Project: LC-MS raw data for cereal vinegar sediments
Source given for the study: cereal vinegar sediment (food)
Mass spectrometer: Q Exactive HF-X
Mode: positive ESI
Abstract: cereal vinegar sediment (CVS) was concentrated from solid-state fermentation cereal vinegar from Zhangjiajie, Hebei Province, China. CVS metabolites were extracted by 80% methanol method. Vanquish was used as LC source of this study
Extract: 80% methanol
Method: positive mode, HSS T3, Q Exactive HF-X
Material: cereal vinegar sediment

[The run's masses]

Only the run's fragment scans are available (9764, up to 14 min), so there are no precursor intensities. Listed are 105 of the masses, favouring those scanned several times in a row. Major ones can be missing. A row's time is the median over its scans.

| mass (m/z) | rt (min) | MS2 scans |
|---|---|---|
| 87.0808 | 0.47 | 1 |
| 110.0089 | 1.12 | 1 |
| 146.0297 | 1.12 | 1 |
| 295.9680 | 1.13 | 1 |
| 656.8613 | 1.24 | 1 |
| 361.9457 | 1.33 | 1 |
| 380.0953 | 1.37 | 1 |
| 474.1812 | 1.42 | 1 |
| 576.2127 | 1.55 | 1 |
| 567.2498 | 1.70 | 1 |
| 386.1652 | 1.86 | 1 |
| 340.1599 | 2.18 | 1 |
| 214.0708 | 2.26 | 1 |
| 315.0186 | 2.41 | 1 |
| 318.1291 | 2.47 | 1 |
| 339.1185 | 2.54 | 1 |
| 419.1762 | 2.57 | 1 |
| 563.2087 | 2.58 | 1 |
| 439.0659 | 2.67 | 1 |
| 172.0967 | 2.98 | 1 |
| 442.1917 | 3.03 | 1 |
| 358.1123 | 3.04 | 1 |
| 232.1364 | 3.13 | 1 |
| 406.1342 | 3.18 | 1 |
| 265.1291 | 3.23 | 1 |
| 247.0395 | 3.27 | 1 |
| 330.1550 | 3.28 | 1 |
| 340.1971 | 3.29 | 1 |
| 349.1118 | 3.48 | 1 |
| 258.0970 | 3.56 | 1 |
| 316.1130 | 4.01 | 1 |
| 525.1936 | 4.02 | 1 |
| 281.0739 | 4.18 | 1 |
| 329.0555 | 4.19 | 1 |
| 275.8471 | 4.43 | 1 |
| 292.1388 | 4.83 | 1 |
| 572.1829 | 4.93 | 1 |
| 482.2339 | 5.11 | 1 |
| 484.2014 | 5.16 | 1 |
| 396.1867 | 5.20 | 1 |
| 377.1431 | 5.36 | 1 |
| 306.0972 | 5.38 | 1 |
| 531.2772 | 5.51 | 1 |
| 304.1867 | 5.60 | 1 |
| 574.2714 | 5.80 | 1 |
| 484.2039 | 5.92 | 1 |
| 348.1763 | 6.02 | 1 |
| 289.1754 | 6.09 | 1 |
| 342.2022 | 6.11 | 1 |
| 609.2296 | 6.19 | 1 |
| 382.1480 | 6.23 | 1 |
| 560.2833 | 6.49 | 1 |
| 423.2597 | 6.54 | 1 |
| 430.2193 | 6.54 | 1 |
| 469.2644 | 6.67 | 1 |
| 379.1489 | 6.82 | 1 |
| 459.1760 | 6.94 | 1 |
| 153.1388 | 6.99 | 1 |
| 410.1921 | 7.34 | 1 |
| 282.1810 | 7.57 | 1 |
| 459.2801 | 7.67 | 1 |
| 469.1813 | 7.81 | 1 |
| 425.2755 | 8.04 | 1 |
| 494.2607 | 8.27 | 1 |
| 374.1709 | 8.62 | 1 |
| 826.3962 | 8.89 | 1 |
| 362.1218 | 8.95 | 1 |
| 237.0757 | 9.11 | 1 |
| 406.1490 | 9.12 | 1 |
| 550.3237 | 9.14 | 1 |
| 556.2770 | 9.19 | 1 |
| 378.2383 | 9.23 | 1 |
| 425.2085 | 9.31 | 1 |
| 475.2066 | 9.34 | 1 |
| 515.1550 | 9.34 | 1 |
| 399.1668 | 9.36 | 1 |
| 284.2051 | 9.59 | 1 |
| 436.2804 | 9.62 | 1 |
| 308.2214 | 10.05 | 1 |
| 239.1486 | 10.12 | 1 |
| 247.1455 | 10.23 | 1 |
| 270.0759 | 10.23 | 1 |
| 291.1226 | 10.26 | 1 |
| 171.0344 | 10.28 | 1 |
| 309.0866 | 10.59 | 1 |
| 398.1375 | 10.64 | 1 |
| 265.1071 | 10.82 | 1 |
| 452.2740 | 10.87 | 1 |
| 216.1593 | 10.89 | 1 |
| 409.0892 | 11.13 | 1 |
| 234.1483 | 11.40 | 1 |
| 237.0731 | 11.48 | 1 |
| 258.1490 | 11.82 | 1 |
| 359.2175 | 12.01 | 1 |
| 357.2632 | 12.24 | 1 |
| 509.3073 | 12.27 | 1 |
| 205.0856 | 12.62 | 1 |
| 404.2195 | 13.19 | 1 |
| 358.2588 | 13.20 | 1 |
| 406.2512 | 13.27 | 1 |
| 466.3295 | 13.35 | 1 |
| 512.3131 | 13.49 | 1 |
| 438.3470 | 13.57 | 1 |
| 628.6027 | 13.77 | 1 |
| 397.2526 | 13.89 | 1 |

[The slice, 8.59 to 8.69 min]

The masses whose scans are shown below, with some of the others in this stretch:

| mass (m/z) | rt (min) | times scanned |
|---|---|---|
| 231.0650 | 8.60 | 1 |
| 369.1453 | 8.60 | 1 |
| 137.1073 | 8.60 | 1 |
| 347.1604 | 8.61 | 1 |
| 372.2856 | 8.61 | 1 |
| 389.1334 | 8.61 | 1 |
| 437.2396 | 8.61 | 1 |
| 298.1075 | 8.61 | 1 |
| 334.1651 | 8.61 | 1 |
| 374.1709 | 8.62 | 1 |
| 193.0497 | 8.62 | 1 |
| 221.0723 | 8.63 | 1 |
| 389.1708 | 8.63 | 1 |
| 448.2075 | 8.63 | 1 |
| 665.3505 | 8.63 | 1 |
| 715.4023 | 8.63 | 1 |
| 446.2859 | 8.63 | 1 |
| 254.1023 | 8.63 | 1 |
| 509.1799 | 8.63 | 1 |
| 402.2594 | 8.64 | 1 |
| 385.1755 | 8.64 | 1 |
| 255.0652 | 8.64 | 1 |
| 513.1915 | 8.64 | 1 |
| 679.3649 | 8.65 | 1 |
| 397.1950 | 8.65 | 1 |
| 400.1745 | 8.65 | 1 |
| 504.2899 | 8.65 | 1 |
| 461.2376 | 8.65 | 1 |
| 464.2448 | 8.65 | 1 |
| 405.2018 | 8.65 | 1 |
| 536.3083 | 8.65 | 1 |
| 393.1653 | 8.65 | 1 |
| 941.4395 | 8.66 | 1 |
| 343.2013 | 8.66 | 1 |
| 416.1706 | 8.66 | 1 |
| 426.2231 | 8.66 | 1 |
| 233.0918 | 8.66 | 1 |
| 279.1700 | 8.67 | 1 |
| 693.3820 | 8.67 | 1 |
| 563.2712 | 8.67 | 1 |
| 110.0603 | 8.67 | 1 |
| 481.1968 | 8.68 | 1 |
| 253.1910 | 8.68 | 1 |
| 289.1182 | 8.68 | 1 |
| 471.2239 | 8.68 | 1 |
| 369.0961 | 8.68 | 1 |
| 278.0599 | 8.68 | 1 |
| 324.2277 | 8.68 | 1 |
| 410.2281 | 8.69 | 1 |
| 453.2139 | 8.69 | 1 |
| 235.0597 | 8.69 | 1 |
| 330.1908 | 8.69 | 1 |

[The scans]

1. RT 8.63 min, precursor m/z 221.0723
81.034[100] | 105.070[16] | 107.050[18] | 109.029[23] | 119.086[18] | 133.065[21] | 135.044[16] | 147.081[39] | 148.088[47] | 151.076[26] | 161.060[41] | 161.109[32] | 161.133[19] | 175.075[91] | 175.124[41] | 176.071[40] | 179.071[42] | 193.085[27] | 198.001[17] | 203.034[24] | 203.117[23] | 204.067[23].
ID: Fragments with one fitting formula: 119.086 C9H11+, 107.050 C7H7O+, 105.070 C8H9+, 81.034 C5H5O+. No formula scored well. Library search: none.

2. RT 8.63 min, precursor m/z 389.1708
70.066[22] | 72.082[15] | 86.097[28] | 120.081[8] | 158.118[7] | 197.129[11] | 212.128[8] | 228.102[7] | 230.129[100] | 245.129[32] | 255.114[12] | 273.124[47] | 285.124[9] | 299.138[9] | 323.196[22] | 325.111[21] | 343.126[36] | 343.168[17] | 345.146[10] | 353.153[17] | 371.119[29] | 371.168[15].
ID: Precursor loses CH2O2 to 343.168. Tentative composition C20H25N2O6+. Possibly formed in the source.

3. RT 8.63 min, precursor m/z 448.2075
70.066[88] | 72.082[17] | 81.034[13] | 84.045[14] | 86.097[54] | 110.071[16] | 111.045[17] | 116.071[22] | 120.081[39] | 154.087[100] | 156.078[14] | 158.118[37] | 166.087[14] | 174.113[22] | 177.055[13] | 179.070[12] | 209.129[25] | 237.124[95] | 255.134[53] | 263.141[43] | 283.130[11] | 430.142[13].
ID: Fragments with one fitting formula: 158.118 C8H16NO2+, 154.087 C8H12NO2+, 120.081 C8H10N+, 86.097 C5H12N+, 70.066 C4H8N+. Commonly read as 120.081 (phenylalanine immonium), 86.097 (leucine or isoleucine immonium), 70.066 (proline immonium), though other structures fit. Formula candidates: C22H30N3O7+ 0.57. Top candidate: [M+H]+ of C22H29N3O7. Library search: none.

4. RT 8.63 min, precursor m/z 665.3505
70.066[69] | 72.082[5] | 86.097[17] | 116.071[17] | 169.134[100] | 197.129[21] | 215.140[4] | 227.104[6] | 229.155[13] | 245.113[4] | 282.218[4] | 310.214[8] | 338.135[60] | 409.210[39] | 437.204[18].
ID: Fragments with one fitting formula: 169.134 C9H17N2O+, 116.071 C5H10NO2+, 86.097 C5H12N+, 72.082 C4H10N+, 70.066 C4H8N+. Commonly read as 86.097 (leucine or isoleucine immonium), 70.066 (proline immonium), though other structures fit. No formula scored well. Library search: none.

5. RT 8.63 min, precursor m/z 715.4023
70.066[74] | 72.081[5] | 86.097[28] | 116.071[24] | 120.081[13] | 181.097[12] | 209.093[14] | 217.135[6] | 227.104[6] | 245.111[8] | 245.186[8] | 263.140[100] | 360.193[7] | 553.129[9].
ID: Fragments with one fitting formula: 120.081 C8H10N+, 116.071 C5H10NO2+, 86.097 C5H12N+, 72.081 C4H10N+, 70.066 C4H8N+. Commonly read as 86.097 (leucine or isoleucine immonium), 70.066 (proline immonium), though other structures fit. No formula scored well. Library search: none.

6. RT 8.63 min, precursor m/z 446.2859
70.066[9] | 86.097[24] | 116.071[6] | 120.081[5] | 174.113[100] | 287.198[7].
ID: Fragments with one fitting formula: 174.113 C8H16NO3+, 116.071 C5H10NO2+, 86.097 C5H12N+, 70.066 C4H8N+. Commonly read as 86.097 (leucine or isoleucine immonium), though other structures fit. Formula candidates: C21H40N3O7+ 0.30. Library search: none.

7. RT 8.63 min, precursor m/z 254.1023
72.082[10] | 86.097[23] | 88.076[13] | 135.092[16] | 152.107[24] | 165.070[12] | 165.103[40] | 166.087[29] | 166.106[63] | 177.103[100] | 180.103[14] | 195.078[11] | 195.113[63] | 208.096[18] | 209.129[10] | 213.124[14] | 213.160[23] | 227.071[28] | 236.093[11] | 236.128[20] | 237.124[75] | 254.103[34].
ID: Precursor loses H2O to 236.093, C2H2O3 to 180.103. Tentative composition C12H16NO5+. Another ion of the same compound would help confirm this. Some main peaks are unassigned, so the spectrum may be mixed.

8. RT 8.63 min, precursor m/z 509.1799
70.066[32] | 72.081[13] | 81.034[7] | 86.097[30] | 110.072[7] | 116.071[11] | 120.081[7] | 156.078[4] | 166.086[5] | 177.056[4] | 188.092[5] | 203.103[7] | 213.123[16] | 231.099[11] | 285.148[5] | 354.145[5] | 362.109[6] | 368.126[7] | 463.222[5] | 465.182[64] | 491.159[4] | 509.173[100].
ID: Fragments with one fitting formula: 120.081 C8H10N+, 116.071 C5H10NO2+, 86.097 C5H12N+, 81.034 C5H5O+, 72.081 C4H10N+. Commonly read as 86.097 (leucine or isoleucine immonium), though other structures fit. No formula scored well. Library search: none.

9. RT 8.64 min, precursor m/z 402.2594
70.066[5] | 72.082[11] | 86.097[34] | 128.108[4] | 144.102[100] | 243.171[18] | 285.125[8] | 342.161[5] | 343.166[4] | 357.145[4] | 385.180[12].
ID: Likely formula C19H35N3O6 ([M+H]+, ion C19H36N3O6+). Estimated probability 0.83.

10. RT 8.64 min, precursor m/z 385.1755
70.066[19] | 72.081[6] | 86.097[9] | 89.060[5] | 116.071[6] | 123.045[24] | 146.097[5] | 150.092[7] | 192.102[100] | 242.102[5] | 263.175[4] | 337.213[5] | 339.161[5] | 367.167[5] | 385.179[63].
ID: Likely formula C21H24N2O5 ([M+H]+, ion C21H25N2O5+). Estimated probability 0.85. Likely class: Carboxylic acids and derivatives.

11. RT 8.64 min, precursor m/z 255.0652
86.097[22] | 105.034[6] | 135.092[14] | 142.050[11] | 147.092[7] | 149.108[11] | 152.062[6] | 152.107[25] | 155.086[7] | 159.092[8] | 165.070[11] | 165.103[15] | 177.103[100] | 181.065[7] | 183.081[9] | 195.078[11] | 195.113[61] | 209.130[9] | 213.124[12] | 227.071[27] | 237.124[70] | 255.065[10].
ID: Precursor loses CO to 227.071. Fragments with one fitting formula: 147.092 C9H11N2+, 135.092 C8H11N2+, 86.097 C5H12N+. Commonly read as 86.097 (leucine or isoleucine immonium), though other structures fit. No formula scored well. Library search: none.

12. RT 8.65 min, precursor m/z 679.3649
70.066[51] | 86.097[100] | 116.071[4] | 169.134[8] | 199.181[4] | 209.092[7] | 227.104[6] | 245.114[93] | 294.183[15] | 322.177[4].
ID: Composition C32H51N6O10+; not identified further. Estimated probability 0.96. Likely class: Polypeptides.

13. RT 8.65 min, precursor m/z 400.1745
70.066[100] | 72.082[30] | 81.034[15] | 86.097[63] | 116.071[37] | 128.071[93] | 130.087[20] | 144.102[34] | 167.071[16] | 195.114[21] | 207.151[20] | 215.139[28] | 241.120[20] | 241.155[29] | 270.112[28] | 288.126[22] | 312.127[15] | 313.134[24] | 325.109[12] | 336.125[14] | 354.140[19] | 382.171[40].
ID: Fragments with one fitting formula: 144.102 C7H14NO2+, 128.071 C6H10NO2+, 116.071 C5H10NO2+, 86.097 C5H12N+, 70.066 C4H8N+. Commonly read as 86.097 (leucine or isoleucine immonium), 70.066 (proline immonium), though other structures fit. No formula scored well. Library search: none.

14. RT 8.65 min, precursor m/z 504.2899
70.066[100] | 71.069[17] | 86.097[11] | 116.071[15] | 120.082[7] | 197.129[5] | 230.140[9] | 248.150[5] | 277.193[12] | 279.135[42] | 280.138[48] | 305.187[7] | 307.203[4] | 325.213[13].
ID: Fragments with one fitting formula: 120.082 C8H10N+, 116.071 C5H10NO2+, 86.097 C5H12N+, 70.066 C4H8N+. Commonly read as 70.066 (proline immonium), though other structures fit. No formula scored well. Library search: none.

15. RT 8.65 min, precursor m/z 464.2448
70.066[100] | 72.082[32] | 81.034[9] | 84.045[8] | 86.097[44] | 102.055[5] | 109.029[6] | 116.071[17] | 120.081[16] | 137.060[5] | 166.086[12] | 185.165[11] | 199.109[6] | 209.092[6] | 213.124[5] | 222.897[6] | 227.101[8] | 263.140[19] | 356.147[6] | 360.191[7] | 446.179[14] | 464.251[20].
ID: Fragments with one fitting formula: 120.081 C8H10N+, 116.071 C5H10NO2+, 86.097 C5H12N+, 72.082 C4H10N+, 70.066 C4H8N+. Commonly read as 120.081 (phenylalanine immonium), 86.097 (leucine or isoleucine immonium), 70.066 (proline immonium), though other structures fit. No formula scored well. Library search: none.

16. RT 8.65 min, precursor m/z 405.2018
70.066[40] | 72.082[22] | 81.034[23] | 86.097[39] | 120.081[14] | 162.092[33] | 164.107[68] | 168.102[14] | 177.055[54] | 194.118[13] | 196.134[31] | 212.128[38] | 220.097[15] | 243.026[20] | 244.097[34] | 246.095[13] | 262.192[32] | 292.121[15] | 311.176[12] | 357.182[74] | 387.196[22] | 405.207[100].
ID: Fragments with one fitting formula: 164.107 C10H14NO+, 86.097 C5H12N+, 81.034 C5H5O+, 72.082 C4H10N+, 70.066 C4H8N+. Commonly read as 86.097 (leucine or isoleucine immonium), 70.066 (proline immonium), though other structures fit. No formula scored well. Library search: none.

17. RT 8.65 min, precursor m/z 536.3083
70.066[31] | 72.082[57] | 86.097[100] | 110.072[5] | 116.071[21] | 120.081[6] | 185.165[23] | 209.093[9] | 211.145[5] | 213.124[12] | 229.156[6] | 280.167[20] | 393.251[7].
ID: Fragments with one fitting formula: 120.081 C8H10N+, 116.071 C5H10NO2+, 86.097 C5H12N+, 72.082 C4H10N+, 70.066 C4H8N+. Commonly read as 86.097 (leucine or isoleucine immonium), 70.066 (proline immonium), though other structures fit. No formula scored well. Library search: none.

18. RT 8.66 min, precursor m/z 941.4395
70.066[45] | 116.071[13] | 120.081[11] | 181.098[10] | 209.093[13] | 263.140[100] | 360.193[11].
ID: Likely formula C24H30N4O6 ([2M+H]+, ion C48H61N8O12+). Another ion of the same compound would help confirm this. Estimated probability 0.83.

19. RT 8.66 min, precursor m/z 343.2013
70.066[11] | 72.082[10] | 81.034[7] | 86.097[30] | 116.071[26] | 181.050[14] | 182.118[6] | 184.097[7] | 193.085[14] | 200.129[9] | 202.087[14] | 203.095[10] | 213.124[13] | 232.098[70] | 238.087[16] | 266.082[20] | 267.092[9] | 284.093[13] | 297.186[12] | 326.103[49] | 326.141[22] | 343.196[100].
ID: Fragments with one fitting formula: 116.071 C5H10NO2+, 86.097 C5H12N+, 81.034 C5H5O+, 72.082 C4H10N+, 70.066 C4H8N+. Commonly read as 86.097 (leucine or isoleucine immonium), 70.066 (proline immonium), though other structures fit. No formula scored well. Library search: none.

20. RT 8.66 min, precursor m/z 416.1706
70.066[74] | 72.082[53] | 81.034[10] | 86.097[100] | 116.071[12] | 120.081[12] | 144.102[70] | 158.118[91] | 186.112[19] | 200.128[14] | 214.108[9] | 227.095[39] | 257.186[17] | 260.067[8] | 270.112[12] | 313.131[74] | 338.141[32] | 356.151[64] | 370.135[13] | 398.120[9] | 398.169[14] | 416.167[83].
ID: Precursor loses C2H4O2 to 356.151. Fragments with one fitting formula: 158.118 C8H16NO2+, 144.102 C7H14NO2+, 86.097 C5H12N+, 72.082 C4H10N+, 70.066 C4H8N+. Commonly read as 86.097 (leucine or isoleucine immonium), 70.066 (proline immonium), though other structures fit. Formula candidates: C22H26NO7+ 0.84. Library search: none.

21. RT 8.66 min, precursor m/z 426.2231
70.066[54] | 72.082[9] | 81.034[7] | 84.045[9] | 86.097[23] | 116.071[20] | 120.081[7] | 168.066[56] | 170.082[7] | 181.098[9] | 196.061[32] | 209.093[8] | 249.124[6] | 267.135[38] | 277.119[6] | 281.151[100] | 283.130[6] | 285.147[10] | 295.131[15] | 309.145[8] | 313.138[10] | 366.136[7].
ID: Fragments with one fitting formula: 168.066 C8H10NO3+, 116.071 C5H10NO2+, 86.097 C5H12N+, 72.082 C4H10N+, 70.066 C4H8N+. Commonly read as 86.097 (leucine or isoleucine immonium), 70.066 (proline immonium), though other structures fit. Formula candidates: C20H32N3O7+ 0.85. Top candidate: [M+H]+ of C20H31N3O7. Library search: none.

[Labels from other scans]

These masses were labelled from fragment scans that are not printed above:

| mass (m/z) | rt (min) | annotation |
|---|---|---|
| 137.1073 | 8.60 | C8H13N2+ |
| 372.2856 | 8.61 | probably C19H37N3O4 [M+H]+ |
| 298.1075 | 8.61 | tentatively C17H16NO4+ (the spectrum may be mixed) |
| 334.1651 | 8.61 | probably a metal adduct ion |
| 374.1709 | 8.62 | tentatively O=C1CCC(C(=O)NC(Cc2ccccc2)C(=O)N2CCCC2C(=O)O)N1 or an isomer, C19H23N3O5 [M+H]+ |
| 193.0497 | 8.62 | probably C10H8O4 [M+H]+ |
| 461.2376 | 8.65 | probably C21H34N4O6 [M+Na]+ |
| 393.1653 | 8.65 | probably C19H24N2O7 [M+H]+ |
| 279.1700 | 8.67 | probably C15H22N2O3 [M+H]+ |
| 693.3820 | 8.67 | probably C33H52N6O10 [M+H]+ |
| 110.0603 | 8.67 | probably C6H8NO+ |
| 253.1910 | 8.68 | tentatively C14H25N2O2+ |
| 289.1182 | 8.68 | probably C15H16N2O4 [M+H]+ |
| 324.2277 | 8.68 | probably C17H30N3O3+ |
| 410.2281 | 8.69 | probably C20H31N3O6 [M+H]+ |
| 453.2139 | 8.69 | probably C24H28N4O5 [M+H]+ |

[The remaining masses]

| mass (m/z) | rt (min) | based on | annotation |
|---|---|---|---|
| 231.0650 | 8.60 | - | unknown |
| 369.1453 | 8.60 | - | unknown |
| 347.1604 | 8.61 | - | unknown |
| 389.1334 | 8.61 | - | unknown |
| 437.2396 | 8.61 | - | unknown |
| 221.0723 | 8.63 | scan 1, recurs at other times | unknown (perhaps background, or a peak's tail) |
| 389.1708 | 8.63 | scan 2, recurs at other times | tentatively C20H25N2O6+ (perhaps background, or a peak's tail) |
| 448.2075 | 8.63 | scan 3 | unknown |
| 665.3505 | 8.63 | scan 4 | unknown |
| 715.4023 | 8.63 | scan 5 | unknown |
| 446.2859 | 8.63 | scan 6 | unknown |
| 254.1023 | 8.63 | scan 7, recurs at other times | tentatively C12H16NO5+ (the spectrum may be mixed) (perhaps background, or a peak's tail) |
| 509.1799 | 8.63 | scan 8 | unknown |
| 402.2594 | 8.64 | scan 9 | probably C19H35N3O6 [M+H]+ |
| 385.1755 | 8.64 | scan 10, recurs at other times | probably C21H24N2O5 [M+H]+ (perhaps background, or a peak's tail) |
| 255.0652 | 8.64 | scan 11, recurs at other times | unknown (perhaps background, or a peak's tail) |
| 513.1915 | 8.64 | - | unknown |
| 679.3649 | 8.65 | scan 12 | C32H51N6O10+ |
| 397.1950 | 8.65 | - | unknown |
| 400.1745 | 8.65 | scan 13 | unknown |
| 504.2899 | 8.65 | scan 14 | unknown |
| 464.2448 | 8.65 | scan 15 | unknown |
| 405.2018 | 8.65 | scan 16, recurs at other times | unknown (perhaps background, or a peak's tail) |
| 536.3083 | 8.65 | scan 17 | unknown |
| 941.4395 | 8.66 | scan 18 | probably C24H30N4O6 [2M+H]+ |
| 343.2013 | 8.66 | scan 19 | unknown |
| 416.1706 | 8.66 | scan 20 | unknown |
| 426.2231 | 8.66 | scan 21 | unknown |
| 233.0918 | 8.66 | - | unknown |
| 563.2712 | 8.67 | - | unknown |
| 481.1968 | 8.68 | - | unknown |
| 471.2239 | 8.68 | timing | probably [M+H]+ of the molecule that gives 941.4395 (C24H30N4O6) |
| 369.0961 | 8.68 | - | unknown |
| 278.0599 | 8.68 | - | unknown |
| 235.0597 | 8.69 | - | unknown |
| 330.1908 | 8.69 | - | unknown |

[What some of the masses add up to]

- At 8.66 min, 2 masses probably come from one molecule, C24H30N4O6: 941.4395 [2M+H]+ and 471.2239 [M+H]+.